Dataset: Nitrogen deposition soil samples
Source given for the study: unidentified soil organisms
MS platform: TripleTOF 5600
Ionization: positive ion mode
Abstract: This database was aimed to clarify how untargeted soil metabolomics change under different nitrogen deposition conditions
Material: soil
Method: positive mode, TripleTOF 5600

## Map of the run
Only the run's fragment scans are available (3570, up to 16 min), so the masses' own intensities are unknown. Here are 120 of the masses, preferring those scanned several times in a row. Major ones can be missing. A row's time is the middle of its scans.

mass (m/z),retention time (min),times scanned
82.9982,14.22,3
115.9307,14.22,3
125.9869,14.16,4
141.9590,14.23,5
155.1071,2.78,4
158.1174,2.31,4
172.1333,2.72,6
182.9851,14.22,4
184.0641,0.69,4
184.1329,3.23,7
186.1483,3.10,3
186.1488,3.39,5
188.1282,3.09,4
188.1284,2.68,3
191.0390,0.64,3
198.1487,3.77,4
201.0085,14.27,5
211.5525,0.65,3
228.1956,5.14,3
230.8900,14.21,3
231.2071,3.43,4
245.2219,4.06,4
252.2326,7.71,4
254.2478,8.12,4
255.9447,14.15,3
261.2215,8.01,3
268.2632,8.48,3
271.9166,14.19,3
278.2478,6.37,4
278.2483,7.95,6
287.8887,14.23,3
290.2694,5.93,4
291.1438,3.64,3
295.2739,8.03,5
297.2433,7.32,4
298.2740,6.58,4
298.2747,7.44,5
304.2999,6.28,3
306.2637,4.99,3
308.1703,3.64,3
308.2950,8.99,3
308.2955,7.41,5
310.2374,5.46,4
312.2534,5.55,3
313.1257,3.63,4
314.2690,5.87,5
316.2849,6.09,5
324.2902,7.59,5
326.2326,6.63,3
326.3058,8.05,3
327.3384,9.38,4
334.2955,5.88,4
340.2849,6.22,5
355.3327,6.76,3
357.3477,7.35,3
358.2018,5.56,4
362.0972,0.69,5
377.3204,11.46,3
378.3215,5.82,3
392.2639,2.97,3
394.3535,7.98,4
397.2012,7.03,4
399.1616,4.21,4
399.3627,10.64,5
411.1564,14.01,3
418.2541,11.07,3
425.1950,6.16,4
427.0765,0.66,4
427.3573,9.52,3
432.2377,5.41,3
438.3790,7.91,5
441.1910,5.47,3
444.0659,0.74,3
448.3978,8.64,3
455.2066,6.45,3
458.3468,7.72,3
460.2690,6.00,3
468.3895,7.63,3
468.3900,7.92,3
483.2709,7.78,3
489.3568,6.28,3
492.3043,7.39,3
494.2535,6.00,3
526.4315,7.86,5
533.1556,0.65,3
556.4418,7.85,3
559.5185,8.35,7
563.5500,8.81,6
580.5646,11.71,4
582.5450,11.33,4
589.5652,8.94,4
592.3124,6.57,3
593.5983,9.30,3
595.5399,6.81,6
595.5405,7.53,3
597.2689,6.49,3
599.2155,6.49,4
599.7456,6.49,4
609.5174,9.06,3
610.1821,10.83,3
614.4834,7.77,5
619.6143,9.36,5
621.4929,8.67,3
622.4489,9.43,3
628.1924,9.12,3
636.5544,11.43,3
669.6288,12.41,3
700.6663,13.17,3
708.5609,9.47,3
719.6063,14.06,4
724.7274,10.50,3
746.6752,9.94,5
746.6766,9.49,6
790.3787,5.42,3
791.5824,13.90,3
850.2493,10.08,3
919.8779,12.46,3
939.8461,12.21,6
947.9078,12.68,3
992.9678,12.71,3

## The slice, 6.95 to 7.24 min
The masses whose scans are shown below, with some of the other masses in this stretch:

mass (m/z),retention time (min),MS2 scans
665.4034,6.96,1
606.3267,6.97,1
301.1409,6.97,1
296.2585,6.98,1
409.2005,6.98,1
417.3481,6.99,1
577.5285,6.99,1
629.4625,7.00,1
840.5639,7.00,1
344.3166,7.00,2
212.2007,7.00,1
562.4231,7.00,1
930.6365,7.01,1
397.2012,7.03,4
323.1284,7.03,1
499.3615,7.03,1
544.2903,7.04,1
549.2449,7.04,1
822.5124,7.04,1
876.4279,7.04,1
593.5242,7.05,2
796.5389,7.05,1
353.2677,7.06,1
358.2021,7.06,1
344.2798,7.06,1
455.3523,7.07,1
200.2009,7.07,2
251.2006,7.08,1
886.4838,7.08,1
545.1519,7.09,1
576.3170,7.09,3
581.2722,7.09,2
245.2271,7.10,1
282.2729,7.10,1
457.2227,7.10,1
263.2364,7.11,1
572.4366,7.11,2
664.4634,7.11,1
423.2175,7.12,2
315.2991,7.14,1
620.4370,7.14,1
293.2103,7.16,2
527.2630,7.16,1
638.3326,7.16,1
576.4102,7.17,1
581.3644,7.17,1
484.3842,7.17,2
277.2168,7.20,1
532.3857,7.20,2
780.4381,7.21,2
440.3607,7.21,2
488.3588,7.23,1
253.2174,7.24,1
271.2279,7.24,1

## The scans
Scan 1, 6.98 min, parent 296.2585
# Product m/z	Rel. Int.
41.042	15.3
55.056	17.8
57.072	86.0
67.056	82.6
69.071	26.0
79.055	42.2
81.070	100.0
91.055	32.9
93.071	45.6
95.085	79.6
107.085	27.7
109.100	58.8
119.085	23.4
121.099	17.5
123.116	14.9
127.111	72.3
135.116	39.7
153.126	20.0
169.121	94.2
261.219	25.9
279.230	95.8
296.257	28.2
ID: The ion is C18H34NO2+.
Fragment ions:
  m/z 67.056 C5H7+
  m/z 69.071 C5H9+
  m/z 79.055 C6H7+
  m/z 81.070 C6H9+
  m/z 91.055 C7H7+
  m/z 93.071 C7H9+
  m/z 95.085 C7H11+
  m/z 107.085 C8H11+ (loss of C10H23NO2)
  m/z 109.100 C8H13+ (loss of C10H21NO2)
  m/z 119.085 C9H11+
  m/z 123.116 C9H15+ (loss of C9H19NO2)
  m/z 127.111 C8H15O+ (loss of C10H19NO)
  m/z 135.116 C10H15+ (loss of C8H19NO2)
  m/z 153.126 C10H17O+ (loss of C8H17NO)
  m/z 279.230 C18H31O2+ (loss of NH3)
  m/z 296.257 C18H34NO2+ precursor

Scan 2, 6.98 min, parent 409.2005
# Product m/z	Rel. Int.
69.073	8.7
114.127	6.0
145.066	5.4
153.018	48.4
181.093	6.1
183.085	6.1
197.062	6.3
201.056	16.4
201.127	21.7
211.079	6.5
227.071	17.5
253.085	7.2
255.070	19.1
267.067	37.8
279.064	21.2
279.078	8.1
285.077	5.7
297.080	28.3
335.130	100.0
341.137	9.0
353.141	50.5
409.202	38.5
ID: C25H29O5+; most likely C25H28O5 as [M+H]+. No structure assigned.
Fragment ions:
  m/z 145.066 C10H9O+
  m/z 153.018 C7H5O4+
  m/z 201.056 C12H9O3+
  m/z 201.127 C14H17O+
  m/z 227.071 C14H11O3+ (loss of C11H18O2)
  m/z 253.085 C16H13O3+ (loss of C9H16O2)
  m/z 267.067 C16H11O4+ (loss of C9H18O)
  m/z 279.064 C17H11O4+ (loss of C8H18O)
  m/z 285.077 C16H13O5+ (loss of C9H16)
  m/z 335.130 C21H19O4+ (loss of C4H10O)
  m/z 341.137 C20H21O5+ (loss of C5H8)
  m/z 353.141 C21H21O5+ (loss of C4H8)
  m/z 409.202 C25H29O5+ precursor
Ranked candidates for C25H28O5 [M+H]+:
  Abyssinone V, CC(C)=CCc1cc(C2CC(=O)c3c(O)cc(O)cc3O2)cc(CC=C(C)C)c1O 0.36
  CC(C)=CCc1cc(C2CC(=O)c3c(O)cc(O)cc3O2)cc2c1OC(C)(C)CC2 0.05
  other 0.59

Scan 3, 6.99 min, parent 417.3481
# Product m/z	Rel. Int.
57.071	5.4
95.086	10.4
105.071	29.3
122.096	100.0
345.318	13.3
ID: Best ion formula, uncertain: C26H45N2O2+.
Fragment ions:
  m/z 57.071 C4H9+
  m/z 95.086 C7H11+
  m/z 105.071 C8H9+
  m/z 122.096 C8H12N+
  m/z 345.318 C24H41O+ (loss of C2H4N2O)
Ranked candidates for C26H41NO2 [M+NH4]+:
  heptadec-4-ynyl N-(2-phenylethyl)carbamate, CCCCCCCCCCCCC#CCCCOC(=O)NCCc1ccccc1 0.24
  other 0.76

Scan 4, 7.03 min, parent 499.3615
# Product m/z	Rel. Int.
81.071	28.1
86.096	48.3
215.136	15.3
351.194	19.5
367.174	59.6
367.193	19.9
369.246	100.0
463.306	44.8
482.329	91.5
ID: By mass alone: 86.096 C5H12N+, 81.071 C6H9+. Possible markers: 86.096 (leucine or isoleucine immonium). No formula scored well. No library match.

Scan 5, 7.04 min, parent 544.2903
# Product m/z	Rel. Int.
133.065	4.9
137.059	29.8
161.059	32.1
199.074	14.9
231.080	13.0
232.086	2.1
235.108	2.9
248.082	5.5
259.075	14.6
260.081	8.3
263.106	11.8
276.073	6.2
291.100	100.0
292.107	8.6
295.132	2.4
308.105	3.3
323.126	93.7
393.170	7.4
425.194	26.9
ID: C30H42NO8+; most likely C30H38O8 as [M+NH4]+. No structure assigned.
Fragment ions:
  m/z 133.065 C9H9O+
  m/z 137.059 C8H9O2+
  m/z 161.059 C10H9O2+
  m/z 199.074 C13H11O2+
  m/z 231.080 C17H11O+
  m/z 259.075 C18H11O2+
  m/z 263.106 C18H15O2+
  m/z 276.073 C10H14NO8+
  m/z 291.100 C19H15O3+
  m/z 323.126 C20H19O4+
  m/z 425.194 C25H29O6+ (loss of C5H13NO2)
Ranked candidates for C30H38O8 [M+NH4]+:
  COc1cc(C2Oc3c(OC)cc(C=CCOC(=O)CC(C)C)cc3C2COC(=O)CC(C)C)ccc1O 0.49
  other 0.51

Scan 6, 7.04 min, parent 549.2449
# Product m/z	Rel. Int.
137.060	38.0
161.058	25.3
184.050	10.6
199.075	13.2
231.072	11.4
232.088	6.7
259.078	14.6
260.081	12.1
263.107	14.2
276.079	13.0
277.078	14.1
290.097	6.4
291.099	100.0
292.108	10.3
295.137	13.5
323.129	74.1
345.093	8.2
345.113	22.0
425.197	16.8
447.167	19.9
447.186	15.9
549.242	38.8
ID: Elutes with scan 5, and the two masses fit one molecule, C30H38O8, as [M+NH4]+ there and [M+Na]+ here. [M+Na]+ of C30H38O8, probably COc1cc(C2Oc3c(OC)cc(C=CCOC(=O)CC(C)C)cc3C2COC(=O)CC(C)C)ccc1O. Class: 2-arylbenzofuran flavonoids.
Fragment ions:
  m/z 137.060 C8H9O2+
  m/z 161.058 C8H10NaO2+
  m/z 199.075 C13H11O2+
  m/z 291.099 C17H16NaO3+
  m/z 295.137 C12H23O8+
  m/z 323.129 C20H19O4+
  m/z 345.093 C16H18NaO7+
  m/z 549.242 C30H38NaO8+ precursor
Ranked candidates for C30H38O8 [M+Na]+:
  COc1cc(C2Oc3c(OC)cc(C=CCOC(=O)CC(C)C)cc3C2COC(=O)CC(C)C)ccc1O 0.71
  other 0.29

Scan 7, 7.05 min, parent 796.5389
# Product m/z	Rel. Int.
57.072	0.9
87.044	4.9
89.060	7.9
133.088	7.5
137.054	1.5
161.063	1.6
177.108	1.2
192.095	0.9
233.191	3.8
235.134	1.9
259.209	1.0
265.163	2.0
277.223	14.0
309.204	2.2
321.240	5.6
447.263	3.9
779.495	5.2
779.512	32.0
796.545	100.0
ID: Best ion formula, uncertain: C40H78NO14+.
Fragment ions:
  m/z 87.044 C4H7O2+
  m/z 89.060 C4H9O2+
  m/z 233.191 C16H25O+
  m/z 235.134 C14H19O3+
  m/z 265.163 C12H25O6+
  m/z 309.204 C18H29O4+
  m/z 321.240 C20H33O3+
  m/z 447.263 C22H39O9+
  m/z 779.512 C40H75O14+ (loss of NH3)
  m/z 796.545 C40H78NO14+ precursor

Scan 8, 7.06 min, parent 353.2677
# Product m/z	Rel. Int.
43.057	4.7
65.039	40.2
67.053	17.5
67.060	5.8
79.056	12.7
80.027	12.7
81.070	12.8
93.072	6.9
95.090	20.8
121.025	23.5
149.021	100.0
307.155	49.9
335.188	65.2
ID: The ion is C21H37O4+. This scan alone may not settle the call. Much of the strong signal is not assigned to this ion.

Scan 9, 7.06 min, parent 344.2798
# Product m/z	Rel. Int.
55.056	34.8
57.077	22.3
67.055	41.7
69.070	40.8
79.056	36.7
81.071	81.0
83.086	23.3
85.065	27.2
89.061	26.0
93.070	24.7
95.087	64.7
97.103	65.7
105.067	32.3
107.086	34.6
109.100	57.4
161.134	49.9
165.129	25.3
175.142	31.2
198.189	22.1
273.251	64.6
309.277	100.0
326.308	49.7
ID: Best ion formula, uncertain: C19H38NO4+. Much of the strong signal is not assigned to this ion.

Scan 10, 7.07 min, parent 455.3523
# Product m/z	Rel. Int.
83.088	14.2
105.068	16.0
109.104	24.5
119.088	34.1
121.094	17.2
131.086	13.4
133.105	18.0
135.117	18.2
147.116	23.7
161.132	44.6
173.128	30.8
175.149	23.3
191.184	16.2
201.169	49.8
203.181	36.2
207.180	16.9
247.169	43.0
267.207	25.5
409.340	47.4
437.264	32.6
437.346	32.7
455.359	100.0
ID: C30H47O3+; most likely C30H46O3 as [M+H]+. No structure assigned.

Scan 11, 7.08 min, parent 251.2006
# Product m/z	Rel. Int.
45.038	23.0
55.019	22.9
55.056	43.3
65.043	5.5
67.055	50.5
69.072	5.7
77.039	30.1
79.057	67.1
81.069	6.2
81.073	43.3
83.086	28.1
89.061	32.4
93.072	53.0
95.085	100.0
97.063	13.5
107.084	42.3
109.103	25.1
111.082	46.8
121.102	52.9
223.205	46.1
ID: C16H27O2+; most likely C16H26O2 as [M+H]+. No structure assigned. Class: Naphthofurans.
Fragment ions:
  m/z 55.019 C3H3O+ (loss of C13H24O)
  m/z 55.056 C4H7+ (loss of C12H20O2)
  m/z 67.055 C5H7+ (loss of C11H20O2)
  m/z 77.039 C6H5+ (loss of C10H22O2)
  m/z 81.069 C6H9+ (loss of C10H18O2)
  m/z 83.086 C6H11+ (loss of C10H16O2)
  m/z 95.085 C7H11+ (loss of C9H16O2)
  m/z 111.082 C7H11O+ (loss of C9H16O)
  m/z 121.102 C9H13+ (loss of C7H14O2)
  m/z 223.205 C15H27O+ (loss of CO)
Ranked candidates for C16H26O2 [M+H]+:
  Sclareolide, CC1(C)CCCC2(C)C1CCC1(C)OC(=O)CC12 0.48
  1-oxacycloheptadec-13-yn-2-one, O=C1CCCCCCCCCCC#CCCCO1 0.04
  other 0.48

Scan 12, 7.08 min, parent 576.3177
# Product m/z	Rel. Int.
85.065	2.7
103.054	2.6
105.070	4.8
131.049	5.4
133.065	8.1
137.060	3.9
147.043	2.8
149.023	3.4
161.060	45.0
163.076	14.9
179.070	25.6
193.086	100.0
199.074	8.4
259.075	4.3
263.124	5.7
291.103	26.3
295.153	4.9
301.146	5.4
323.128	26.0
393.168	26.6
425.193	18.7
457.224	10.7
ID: C31H46NO9+; most likely C31H42O9 as [M+NH4]+. No structure assigned.
Fragment ions:
  m/z 105.070 C8H9+
  m/z 131.049 C9H7O+
  m/z 133.065 C9H9O+
  m/z 161.060 C10H9O2+
  m/z 163.076 C10H11O2+
  m/z 179.070 C10H11O3+
  m/z 193.086 C11H13O3+
  m/z 259.075 C18H11O2+
  m/z 291.103 C19H15O3+
  m/z 295.153 C16H23O5+
  m/z 457.224 C26H33O7+ (loss of C5H13NO2)
Ranked candidates for C31H42O9 [M+NH4]+:
  COc1cc(C(OC)C(COC(=O)CC(C)C)Oc2ccc(C=CCOC(=O)CC(C)C)cc2OC)ccc1O 0.13
  other 0.87

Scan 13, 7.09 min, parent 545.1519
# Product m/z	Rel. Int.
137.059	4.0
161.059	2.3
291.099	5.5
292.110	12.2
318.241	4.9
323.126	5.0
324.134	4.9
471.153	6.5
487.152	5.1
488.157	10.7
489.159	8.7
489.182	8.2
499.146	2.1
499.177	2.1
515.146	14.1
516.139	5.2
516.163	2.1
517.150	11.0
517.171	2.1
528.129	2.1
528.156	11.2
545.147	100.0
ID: Mass differences fit NH3 to 528.129, CH2O2 to 499.146, C2H2O3 to 471.153. No formula scored well. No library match.

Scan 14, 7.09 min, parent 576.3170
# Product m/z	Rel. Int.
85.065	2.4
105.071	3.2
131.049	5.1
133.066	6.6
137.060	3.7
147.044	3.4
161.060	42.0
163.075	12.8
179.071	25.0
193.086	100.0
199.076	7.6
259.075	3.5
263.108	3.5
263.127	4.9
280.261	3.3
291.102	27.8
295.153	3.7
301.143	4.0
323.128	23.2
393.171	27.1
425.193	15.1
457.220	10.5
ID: C31H46NO9+; most likely C31H42O9 as [M+NH4]+. No structure assigned.
Fragment ions:
  m/z 131.049 C9H7O+
  m/z 133.066 C9H9O+
  m/z 161.060 C10H9O2+
  m/z 163.075 C10H11O2+
  m/z 179.071 C10H11O3+
  m/z 193.086 C11H13O3+
  m/z 199.076 C13H11O2+
  m/z 263.127 C15H19O4+
  m/z 291.102 C19H15O3+
  m/z 301.143 C18H21O4+
  m/z 457.220 C26H33O7+ (loss of C5H13NO2)
Ranked candidates for C31H42O9 [M+NH4]+:
  COc1cc(C(OC)C(COC(=O)CC(C)C)Oc2ccc(C=CCOC(=O)CC(C)C)cc2OC)ccc1O 0.13
  other 0.87

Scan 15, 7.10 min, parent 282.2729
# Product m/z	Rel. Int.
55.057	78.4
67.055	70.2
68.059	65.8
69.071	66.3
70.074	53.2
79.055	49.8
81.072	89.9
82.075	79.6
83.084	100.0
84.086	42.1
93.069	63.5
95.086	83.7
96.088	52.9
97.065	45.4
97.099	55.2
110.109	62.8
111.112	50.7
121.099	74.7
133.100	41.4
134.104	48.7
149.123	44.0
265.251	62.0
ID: By mass alone: 79.055 C6H7+, 69.071 C5H9+, 67.055 C5H7+. No formula scored well. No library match.

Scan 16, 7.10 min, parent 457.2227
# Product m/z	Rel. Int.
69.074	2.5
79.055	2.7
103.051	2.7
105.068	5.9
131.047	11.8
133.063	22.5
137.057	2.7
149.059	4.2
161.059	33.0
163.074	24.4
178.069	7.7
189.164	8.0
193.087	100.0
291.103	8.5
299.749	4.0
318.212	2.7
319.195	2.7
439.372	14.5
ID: Best ion formula, uncertain: C26H33O7+. This scan alone may not settle the call.
Fragment ions:
  m/z 149.059 C9H9O2+
  m/z 161.059 C10H9O2+
  m/z 189.164 C14H21+
  m/z 193.087 C11H13O3+

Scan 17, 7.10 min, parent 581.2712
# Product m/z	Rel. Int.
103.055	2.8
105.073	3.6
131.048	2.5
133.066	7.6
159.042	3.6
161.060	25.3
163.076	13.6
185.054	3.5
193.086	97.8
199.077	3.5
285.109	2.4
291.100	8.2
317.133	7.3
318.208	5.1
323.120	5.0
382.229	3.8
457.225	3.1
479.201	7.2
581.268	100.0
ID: Elutes with scan 12, and the two masses fit one molecule, C31H42O9, as [M+NH4]+ there and [M+Na]+ here. Tentatively COc1cc(C(OC)C(COC(=O)CC(C)C)Oc2ccc(C=CCOC(=O)CC(C)C)cc2OC)ccc1O (C31H42O9, [M+Na]+).
Fragment ions:
  m/z 161.060 C10H9O2+
  m/z 163.076 C10H11O2+
  m/z 193.086 C11H13O3+
  m/z 479.201 C26H32NaO7+ (loss of C5H10O2)
  m/z 581.268 C31H42NaO9+ precursor
Ranked candidates for C31H42O9 [M+Na]+:
  COc1cc(C(OC)C(COC(=O)CC(C)C)Oc2ccc(C=CCOC(=O)CC(C)C)cc2OC)ccc1O 0.52
  other 0.48

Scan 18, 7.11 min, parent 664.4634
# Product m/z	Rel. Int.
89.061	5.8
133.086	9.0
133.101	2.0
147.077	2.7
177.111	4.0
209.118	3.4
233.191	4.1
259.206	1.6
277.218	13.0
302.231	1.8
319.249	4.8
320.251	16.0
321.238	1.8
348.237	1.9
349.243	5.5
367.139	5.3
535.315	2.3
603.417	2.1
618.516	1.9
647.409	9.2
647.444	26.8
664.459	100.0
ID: The ion is C34H66NO11+. Class: Benzene and substituted derivatives. This scan alone may not settle the call.
Fragment ions:
  m/z 89.061 C4H9O2+
  m/z 133.086 C6H13O3+
  m/z 133.101 C10H13+
  m/z 209.118 C12H17O3+
  m/z 233.191 C16H25O+
  m/z 259.206 C18H27O+
  m/z 277.218 C18H29O2+
  m/z 302.231 C16H32NO4+
  m/z 319.249 C17H35O5+
  m/z 348.237 C17H34NO6+
  m/z 535.315 C26H47O11+ (loss of C8H19N)
  m/z 664.459 C34H66NO11+ precursor

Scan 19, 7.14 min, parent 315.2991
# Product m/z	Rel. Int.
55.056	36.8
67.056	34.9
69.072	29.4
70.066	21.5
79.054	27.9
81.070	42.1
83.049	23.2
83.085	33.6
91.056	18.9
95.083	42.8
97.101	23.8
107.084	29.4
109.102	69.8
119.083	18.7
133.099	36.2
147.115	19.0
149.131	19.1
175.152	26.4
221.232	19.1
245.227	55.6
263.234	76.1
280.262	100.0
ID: Mass differences fit H2O + NH3 to 280.262. By mass alone: 109.102 C8H13+, 97.101 C7H13+, 83.085 C6H11+, 81.070 C6H9+, 79.054 C6H7+, 70.066 C4H8N+. Possible markers: 70.066 (proline immonium). No formula scored well. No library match.

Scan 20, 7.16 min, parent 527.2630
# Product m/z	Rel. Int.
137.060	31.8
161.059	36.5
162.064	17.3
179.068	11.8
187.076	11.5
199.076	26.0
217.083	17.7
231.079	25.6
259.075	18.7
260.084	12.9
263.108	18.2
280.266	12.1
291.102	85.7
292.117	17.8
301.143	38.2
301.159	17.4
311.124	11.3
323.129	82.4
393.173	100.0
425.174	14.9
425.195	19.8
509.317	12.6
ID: Tentatively COc1cc(C2Oc3c(OC)cc(C=CCOC(=O)CC(C)C)cc3C2COC(=O)CC(C)C)ccc1O or a related isomer (C30H38O8, [M+H]+). Class: 2-arylbenzofuran flavonoids.
Fragment ions:
  m/z 137.060 C8H9O2+
  m/z 161.059 C10H9O2+
  m/z 187.076 C12H11O2+
  m/z 199.076 C13H11O2+
  m/z 231.079 C17H11O+
  m/z 259.075 C18H11O2+
  m/z 263.108 C18H15O2+
  m/z 291.102 C19H15O3+
  m/z 301.143 C18H21O4+
  m/z 301.159 C22H21O+
  m/z 323.129 C20H19O4+
  m/z 393.173 C24H25O5+ (loss of C6H14O3)
  m/z 425.174 C28H25O4+
  m/z 425.195 C25H29O6+ (loss of C5H10O2)
Ranked candidates for C30H38O8 [M+H]+:
  COc1cc(C2Oc3c(OC)cc(C=CCOC(=O)CC(C)C)cc3C2COC(=O)CC(C)C)ccc1O 0.43
  other 0.57

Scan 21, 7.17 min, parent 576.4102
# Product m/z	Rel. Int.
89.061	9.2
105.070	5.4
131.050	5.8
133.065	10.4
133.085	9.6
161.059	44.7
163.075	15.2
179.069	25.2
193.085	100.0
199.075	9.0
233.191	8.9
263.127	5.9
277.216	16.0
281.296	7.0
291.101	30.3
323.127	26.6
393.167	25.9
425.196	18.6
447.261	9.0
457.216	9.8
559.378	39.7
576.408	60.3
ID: Tentatively Anapoe-X-114, CC(C)(C)CC(C)(C)c1ccc(OCCOCCOCCOCCOCCOCCOCCOCCO)cc1 or a related isomer (C30H54O9, [M+NH4]+). Class: Benzene and substituted derivatives.
Fragment ions:
  m/z 89.061 C4H9O2+
  m/z 105.070 C8H9+
  m/z 131.050 C9H7O+
  m/z 133.065 C9H9O+
  m/z 133.085 C6H13O3+
  m/z 161.059 C10H9O2+
  m/z 163.075 C10H11O2+
  m/z 179.069 C10H11O3+
  m/z 193.085 C11H13O3+
  m/z 199.075 C13H11O2+
  m/z 233.191 C16H25O+
  m/z 263.127 C15H19O4+
  m/z 277.216 C18H29O2+
  m/z 447.261 C22H39O9+ (loss of C8H19N)
  m/z 576.408 C30H58NO9+ precursor
Ranked candidates for C30H54O9 [M+NH4]+:
  Anapoe-X-114, CC(C)(C)CC(C)(C)c1ccc(OCCOCCOCCOCCOCCOCCOCCOCCO)cc1 0.41
  CCCCCCCCc1ccc(OCCOCCOCCOCCOCCOCCOCCOCCO)cc1 0.06
  other 0.53

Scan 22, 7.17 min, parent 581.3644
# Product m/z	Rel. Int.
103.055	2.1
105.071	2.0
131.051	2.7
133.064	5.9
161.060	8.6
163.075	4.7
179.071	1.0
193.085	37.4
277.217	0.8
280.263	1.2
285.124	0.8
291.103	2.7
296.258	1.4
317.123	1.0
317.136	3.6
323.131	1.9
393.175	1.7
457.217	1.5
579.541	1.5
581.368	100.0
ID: Elutes with scan 21, and the two masses fit one molecule, C30H54O9, as [M+NH4]+ there and [M+Na]+ here. The ion is then C30H54NaO9+.
Fragment ions:
  m/z 103.055 C8H7+
  m/z 105.071 C8H9+
  m/z 133.064 C9H9O+
  m/z 161.060 C10H9O2+
  m/z 163.075 C10H11O2+
  m/z 323.131 C11H24NaO9+
  m/z 581.368 C30H54NaO9+ precursor

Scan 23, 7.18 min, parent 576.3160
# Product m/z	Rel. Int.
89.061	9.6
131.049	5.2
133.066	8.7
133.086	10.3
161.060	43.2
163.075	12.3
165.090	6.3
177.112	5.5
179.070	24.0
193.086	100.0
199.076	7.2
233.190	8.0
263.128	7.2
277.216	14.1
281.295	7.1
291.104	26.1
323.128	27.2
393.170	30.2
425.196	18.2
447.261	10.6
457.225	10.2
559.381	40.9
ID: Comes out with scan 17, and the two masses fit one molecule, C31H42O9, as [M+Na]+ there and [M+NH4]+ here. The ion is then C31H46NO9+.
Fragment ions:
  m/z 131.049 C9H7O+
  m/z 161.060 C10H9O2+
  m/z 163.075 C10H11O2+
  m/z 165.090 C10H13O2+
  m/z 179.070 C10H11O3+
  m/z 193.086 C11H13O3+
  m/z 199.076 C13H11O2+
  m/z 233.190 C16H25O+
  m/z 263.128 C15H19O4+
  m/z 277.216 C18H29O2+
  m/z 447.261 C22H39O9+ (loss of C9H7N)

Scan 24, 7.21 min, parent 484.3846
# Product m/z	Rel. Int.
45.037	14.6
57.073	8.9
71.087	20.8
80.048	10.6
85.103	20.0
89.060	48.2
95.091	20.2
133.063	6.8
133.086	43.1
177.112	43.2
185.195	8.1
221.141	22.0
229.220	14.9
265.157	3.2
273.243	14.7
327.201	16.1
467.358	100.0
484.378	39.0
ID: The ion is C24H54NO8+.
Fragment ions:
  m/z 71.087 C5H11+
  m/z 89.060 C4H9O2+
  m/z 133.086 C6H13O3+
  m/z 177.112 C8H17O4+
  m/z 327.201 C14H31O8+ (loss of C10H23N)
  m/z 467.358 C24H51O8+ (loss of NH3)

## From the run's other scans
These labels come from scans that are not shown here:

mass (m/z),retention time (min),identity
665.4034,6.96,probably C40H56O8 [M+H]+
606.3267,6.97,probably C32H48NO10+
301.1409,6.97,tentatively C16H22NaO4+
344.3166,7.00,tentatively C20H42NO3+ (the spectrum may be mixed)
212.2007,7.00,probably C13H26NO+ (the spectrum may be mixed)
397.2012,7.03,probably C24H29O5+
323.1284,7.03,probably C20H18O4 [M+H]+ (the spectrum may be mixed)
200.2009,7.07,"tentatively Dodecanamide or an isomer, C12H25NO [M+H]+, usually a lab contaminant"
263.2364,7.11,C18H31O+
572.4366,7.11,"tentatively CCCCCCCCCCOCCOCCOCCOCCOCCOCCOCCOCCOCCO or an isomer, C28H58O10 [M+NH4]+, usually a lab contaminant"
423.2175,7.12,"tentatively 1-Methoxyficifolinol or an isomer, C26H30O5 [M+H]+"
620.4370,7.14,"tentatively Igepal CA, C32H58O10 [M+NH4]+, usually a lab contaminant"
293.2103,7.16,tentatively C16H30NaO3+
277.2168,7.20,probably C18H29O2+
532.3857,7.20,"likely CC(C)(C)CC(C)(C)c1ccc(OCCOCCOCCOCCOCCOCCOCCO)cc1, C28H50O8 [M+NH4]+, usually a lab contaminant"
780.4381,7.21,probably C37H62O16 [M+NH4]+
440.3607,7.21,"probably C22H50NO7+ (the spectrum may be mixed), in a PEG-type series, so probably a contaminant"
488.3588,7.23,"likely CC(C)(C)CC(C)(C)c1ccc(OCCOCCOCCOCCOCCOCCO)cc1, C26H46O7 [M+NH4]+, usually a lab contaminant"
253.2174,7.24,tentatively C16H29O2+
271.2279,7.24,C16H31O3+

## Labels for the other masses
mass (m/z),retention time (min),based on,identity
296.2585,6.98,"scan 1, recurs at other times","C18H34NO2+ (perhaps background, or a peak's tail)"
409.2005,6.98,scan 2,probably C25H28O5 [M+H]+
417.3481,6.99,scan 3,tentatively C26H45N2O2+
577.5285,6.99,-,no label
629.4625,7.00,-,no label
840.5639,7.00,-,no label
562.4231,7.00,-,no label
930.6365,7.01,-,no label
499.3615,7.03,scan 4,no label
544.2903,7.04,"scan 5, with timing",probably [M+NH4]+ of the molecule that gives 549.2449 (C30H38O8)
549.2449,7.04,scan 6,"likely COc1cc(C2Oc3c(OC)cc(C=CCOC(=O)CC(C)C)cc3C2COC(=O)CC(C)C)ccc1O, C30H38O8 [M+Na]+"
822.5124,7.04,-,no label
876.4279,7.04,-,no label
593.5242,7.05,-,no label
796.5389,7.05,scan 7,tentatively C40H78NO14+
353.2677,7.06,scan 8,probably C21H37O4+ (the spectrum may be mixed)
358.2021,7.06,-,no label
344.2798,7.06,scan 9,tentatively C19H38NO4+ (the spectrum may be mixed)
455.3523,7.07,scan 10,probably C30H46O3 [M+H]+
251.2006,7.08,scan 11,probably C16H26O2 [M+H]+
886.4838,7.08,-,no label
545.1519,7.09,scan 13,no label
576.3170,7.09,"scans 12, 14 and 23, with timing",probably [M+NH4]+ of the molecule that gives 581.2722 (C31H42O9)
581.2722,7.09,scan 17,"tentatively COc1cc(C(OC)C(COC(=O)CC(C)C)Oc2ccc(C=CCOC(=O)CC(C)C)cc2OC)ccc1O, C31H42O9 [M+Na]+"
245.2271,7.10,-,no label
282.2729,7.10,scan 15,no label
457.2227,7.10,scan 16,tentatively C26H33O7+
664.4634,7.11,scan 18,"probably C34H66NO11+, in a PEG-type series, so probably a contaminant"
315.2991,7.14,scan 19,no label
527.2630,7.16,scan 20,"tentatively COc1cc(C2Oc3c(OC)cc(C=CCOC(=O)CC(C)C)cc3C2COC(=O)CC(C)C)ccc1O or an isomer, C30H38O8 [M+H]+"
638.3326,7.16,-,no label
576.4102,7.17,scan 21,"tentatively Anapoe-X-114 or an isomer, C30H54O9 [M+NH4]+, usually a lab contaminant"
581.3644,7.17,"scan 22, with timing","probably [M+Na]+ of the molecule that gives 576.4102 (tentatively Anapoe-X-114 or an isomer), usually a lab contaminant"
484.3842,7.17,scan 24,"C24H54NO8+, in a PEG-type series, so probably a contaminant"

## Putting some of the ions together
- At 7.04 min, 2 masses probably come from one molecule, likely COc1cc(C2Oc3c(OC)cc(C=CCOC(=O)CC(C)C)cc3C2COC(=O)CC(C)C)ccc1O (C30H38O8): 549.2449 [M+Na]+ and 544.2903 [M+NH4]+.
- At 7.09 min, 2 masses probably come from one molecule, tentatively COc1cc(C(OC)C(COC(=O)CC(C)C)Oc2ccc(C=CCOC(=O)CC(C)C)cc2OC)ccc1O (C31H42O9): 581.2722 [M+Na]+ and 576.3170 [M+NH4]+.
- At 7.17 min, 2 masses probably come from one molecule, tentatively Anapoe-X-114 or an isomer (C30H54O9), usually a lab contaminant: 576.4102 [M+NH4]+ and 581.3644 [M+Na]+.